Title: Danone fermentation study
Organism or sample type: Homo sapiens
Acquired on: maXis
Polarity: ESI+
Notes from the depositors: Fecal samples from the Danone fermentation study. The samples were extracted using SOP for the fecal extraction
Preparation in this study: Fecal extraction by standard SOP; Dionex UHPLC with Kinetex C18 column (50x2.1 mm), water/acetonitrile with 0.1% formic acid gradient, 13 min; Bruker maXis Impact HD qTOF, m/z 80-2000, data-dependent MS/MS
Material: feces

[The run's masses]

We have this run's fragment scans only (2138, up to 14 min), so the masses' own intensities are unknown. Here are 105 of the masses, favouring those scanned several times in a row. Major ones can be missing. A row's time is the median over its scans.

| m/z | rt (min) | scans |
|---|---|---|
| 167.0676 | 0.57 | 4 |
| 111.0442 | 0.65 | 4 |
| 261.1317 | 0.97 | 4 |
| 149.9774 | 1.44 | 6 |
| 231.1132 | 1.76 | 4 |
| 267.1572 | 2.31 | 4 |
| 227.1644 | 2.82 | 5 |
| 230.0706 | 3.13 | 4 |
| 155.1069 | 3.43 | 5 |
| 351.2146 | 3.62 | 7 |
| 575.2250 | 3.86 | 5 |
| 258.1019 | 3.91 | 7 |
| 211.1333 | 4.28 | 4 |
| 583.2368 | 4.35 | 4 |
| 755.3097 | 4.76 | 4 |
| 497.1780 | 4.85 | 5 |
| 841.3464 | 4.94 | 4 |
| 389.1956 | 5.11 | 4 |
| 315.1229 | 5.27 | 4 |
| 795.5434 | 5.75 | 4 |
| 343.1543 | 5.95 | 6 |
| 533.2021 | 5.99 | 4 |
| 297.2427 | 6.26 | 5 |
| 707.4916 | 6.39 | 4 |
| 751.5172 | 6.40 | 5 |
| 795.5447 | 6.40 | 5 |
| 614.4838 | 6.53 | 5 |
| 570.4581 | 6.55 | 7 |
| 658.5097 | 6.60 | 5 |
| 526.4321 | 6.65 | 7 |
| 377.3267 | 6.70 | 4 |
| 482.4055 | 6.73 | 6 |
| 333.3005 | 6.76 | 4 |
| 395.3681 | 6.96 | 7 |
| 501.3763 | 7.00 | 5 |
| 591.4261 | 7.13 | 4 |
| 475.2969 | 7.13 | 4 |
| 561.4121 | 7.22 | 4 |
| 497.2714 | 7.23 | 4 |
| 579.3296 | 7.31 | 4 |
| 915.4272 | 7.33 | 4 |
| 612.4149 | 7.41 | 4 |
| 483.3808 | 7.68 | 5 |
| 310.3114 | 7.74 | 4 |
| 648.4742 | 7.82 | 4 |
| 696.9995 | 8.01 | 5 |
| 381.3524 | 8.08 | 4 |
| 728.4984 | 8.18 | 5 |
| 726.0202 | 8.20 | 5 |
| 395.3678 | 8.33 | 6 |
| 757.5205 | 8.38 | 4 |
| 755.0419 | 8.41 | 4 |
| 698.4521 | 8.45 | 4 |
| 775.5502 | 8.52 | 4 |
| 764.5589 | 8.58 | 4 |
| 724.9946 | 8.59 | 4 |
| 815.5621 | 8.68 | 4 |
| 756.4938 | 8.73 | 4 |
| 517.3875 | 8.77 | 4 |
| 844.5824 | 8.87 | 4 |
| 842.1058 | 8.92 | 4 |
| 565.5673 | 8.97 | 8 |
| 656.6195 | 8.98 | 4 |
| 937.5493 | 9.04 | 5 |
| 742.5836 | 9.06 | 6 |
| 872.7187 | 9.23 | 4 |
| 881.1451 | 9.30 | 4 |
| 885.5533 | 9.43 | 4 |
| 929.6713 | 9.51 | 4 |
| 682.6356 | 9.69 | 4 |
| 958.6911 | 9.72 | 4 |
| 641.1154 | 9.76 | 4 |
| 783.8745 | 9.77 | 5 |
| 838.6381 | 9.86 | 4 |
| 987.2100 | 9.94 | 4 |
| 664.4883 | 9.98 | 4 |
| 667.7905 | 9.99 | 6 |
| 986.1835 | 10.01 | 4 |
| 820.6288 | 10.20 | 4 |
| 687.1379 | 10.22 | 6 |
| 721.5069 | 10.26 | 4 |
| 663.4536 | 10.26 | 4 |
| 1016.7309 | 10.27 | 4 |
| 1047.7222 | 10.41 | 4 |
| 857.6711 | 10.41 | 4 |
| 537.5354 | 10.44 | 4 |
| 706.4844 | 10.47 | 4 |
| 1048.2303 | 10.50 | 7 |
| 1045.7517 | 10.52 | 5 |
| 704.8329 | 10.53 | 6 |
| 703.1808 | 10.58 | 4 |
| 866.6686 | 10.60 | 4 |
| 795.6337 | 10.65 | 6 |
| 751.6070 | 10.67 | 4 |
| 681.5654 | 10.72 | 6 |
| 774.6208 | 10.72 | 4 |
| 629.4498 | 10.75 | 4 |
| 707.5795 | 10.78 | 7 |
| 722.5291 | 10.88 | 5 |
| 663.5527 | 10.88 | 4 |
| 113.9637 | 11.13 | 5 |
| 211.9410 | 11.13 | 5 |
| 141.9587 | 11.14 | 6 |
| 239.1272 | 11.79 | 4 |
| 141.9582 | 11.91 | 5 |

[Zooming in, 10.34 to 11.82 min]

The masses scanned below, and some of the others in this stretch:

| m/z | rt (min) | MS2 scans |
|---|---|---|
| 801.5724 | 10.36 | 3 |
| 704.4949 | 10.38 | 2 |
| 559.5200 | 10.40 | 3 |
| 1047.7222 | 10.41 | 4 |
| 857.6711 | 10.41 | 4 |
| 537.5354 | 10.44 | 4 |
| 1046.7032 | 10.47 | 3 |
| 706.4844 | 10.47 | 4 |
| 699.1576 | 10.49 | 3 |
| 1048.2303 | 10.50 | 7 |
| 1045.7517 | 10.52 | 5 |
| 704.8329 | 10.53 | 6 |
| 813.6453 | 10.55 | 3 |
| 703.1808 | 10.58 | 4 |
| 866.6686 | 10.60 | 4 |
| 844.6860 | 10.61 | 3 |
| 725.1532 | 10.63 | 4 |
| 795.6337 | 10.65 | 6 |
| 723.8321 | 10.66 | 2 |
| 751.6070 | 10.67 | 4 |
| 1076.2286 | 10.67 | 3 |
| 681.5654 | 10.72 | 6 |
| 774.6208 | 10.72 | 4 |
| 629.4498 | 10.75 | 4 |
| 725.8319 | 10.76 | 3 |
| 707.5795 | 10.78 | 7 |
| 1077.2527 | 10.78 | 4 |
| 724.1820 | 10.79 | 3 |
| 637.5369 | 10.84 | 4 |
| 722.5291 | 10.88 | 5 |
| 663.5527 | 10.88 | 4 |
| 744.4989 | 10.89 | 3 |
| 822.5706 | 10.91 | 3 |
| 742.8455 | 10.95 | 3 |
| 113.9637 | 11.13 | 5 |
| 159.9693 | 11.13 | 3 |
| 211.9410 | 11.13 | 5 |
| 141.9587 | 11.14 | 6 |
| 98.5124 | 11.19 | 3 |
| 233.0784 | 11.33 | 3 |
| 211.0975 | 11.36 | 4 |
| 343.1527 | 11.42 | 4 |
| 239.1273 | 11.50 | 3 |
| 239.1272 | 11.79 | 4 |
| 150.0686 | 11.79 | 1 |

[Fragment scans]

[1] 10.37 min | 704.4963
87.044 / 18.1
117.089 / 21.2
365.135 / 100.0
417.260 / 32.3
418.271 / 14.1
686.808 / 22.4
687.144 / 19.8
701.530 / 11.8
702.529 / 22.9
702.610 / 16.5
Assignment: Fragments with one fitting formula: 87.044 C4H7O2+. No confident formula. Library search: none.

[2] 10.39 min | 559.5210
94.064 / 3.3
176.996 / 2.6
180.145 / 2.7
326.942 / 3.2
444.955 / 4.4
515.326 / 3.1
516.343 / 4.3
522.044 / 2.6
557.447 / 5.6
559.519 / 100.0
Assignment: Reads as inorganic or metal-containing ion. This scan alone may not settle the call.

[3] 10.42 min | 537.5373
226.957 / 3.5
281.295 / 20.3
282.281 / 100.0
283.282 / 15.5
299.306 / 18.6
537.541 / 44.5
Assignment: The ion is C34H69N2O2+. This scan alone may not settle the call.

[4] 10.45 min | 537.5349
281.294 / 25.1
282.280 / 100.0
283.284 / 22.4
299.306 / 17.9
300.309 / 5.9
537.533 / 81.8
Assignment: [M+H]+ of C34H68N2O2; a weak lead is N-[2-(hexadecanoylamino)ethyl]hexadecanamide, CCCCCCCCCCCCCCCC(=O)NCCNC(=O)CCCCCCCCCCCCCCC or something close to it.
Assigned peaks:
281.294 C18H37N2+
282.280 C18H36NO+
299.306 C18H39N2O+
537.533 C34H69N2O2+ precursor

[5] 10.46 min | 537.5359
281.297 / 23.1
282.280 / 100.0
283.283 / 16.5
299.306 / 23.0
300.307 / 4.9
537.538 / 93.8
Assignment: [M+H]+ of C34H68N2O2; a weak lead is N-[2-(hexadecanoylamino)ethyl]hexadecanamide, CCCCCCCCCCCCCCCC(=O)NCCNC(=O)CCCCCCCCCCCCCCC or something close to it.
Assigned peaks:
282.280 C18H36NO+
299.306 C18H39N2O+
537.538 C34H69N2O2+ precursor

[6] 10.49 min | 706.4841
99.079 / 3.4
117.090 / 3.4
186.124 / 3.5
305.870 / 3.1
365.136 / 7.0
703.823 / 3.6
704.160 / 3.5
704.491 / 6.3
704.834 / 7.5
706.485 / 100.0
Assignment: No confident formula. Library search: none.

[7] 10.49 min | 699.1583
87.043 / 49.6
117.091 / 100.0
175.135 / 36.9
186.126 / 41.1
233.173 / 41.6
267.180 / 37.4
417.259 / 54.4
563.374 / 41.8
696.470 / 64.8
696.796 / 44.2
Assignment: Fragments with one fitting formula: 117.091 C6H13O2+, 87.043 C4H7O2+. No confident formula. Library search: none.

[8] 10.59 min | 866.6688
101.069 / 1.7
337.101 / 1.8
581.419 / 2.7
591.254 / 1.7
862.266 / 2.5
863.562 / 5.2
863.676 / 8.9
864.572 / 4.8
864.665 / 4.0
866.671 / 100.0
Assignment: Best ion formula, uncertain: C48H93NNaO10+. This ion alone may not settle the call.

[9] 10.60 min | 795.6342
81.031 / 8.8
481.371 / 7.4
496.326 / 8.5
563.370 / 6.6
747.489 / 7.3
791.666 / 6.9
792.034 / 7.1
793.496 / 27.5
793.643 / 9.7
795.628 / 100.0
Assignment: No confident formula. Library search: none.

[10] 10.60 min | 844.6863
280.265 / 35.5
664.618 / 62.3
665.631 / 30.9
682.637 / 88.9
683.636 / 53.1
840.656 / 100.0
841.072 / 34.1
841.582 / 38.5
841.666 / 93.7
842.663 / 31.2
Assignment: Best ion formula, uncertain: C48H94NO10+. This scan alone may not settle the call.

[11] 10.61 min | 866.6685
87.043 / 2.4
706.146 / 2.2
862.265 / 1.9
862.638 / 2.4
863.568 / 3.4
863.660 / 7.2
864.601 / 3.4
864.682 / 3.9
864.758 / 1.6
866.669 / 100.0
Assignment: Best ion formula, uncertain: C48H93NNaO10+. This ion alone may not settle the call.

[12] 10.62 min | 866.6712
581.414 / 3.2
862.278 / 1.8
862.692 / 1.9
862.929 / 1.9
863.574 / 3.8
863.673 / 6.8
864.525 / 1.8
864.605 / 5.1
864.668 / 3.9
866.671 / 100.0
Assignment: Best ion formula, uncertain: C48H93NNaO10+. This ion alone may not settle the call.

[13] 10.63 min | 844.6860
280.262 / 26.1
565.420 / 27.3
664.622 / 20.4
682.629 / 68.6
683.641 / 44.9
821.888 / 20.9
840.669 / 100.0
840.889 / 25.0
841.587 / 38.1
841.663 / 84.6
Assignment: Best ion formula, uncertain: C48H94NO10+.

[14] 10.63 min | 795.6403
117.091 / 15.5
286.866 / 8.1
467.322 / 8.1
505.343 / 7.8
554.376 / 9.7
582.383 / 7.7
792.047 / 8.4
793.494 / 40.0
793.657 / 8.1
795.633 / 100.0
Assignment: No confident formula. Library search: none.

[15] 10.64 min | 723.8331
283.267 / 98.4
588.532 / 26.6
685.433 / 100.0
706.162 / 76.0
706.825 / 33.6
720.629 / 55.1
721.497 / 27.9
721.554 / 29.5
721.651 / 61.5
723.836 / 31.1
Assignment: No confident formula. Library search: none.

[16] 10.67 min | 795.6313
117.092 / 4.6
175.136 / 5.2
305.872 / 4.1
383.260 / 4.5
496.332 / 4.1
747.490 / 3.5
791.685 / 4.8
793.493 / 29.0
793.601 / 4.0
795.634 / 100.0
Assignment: No confident formula. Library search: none.

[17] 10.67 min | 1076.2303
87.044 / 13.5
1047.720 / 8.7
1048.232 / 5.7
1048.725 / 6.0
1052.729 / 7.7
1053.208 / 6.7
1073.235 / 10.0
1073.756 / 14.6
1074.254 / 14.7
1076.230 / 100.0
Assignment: Neutral losses: CO to 1048.232. Fragments with one fitting formula: 87.044 C4H7O2+. No confident formula. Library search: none.

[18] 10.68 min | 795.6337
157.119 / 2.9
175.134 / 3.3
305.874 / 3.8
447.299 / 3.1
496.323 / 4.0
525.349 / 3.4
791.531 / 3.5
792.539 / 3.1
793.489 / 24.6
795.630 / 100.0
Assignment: No confident formula. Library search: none.

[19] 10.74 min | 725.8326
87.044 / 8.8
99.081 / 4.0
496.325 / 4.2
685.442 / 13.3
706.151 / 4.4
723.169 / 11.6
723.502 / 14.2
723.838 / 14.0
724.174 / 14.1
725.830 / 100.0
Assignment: Fragments with one fitting formula: 99.081 C6H11O+, 87.044 C4H7O2+. No confident formula. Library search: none.

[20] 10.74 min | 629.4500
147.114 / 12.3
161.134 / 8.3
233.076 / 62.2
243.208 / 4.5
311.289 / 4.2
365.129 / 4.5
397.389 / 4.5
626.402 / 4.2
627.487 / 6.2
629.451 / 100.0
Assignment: Best ion formula, uncertain: C37H61N2O6+. This scan alone may not settle the call.
Assigned peaks:
233.076 C8H13N2O6+
629.451 C37H61N2O6+ precursor

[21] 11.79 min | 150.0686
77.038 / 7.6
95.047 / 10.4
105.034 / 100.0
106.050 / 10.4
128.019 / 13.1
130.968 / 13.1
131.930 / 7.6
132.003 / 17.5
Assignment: Fragments with one fitting formula: 77.038 C6H5+. No confident formula. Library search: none.

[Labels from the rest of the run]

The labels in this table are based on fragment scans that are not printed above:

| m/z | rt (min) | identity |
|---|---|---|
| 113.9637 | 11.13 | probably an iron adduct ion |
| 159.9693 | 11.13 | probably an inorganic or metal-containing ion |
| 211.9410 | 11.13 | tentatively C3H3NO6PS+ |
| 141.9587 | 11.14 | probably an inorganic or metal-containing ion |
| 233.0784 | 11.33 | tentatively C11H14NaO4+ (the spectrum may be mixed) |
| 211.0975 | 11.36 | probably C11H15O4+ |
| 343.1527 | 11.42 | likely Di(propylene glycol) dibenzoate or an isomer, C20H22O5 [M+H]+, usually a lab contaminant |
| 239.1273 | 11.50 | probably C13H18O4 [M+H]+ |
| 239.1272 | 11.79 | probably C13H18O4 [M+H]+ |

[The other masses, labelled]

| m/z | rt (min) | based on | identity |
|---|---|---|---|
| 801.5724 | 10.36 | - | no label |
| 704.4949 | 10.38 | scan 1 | no label |
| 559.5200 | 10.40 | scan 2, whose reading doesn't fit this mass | no label |
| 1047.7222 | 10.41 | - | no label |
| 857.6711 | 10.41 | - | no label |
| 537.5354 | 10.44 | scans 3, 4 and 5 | tentatively N-[2-(hexadecanoylamino)ethyl]hexadecanamide or an isomer, C34H68N2O2 [M+H]+, usually a lab contaminant |
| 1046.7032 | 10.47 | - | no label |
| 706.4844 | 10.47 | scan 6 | no label |
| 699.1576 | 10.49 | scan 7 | no label |
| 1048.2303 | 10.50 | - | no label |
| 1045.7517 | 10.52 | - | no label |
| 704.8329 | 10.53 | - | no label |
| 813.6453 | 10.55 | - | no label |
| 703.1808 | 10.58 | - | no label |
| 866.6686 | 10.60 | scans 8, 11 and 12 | tentatively C48H93NNaO10+ |
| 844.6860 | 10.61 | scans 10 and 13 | tentatively C48H94NO10+ |
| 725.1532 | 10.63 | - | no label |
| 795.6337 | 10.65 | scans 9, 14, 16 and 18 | no label |
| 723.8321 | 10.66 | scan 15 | no label |
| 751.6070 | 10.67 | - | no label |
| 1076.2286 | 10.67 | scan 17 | no label |
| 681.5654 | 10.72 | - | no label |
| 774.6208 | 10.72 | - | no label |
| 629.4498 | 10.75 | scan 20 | tentatively C37H61N2O6+ |
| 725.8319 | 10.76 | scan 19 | no label |
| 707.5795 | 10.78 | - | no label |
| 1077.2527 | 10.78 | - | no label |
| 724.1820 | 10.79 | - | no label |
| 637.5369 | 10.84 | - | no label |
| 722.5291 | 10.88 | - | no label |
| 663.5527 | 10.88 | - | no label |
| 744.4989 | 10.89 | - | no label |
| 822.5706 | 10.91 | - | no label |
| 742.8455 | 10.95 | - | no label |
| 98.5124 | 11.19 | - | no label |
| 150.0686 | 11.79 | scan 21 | no label |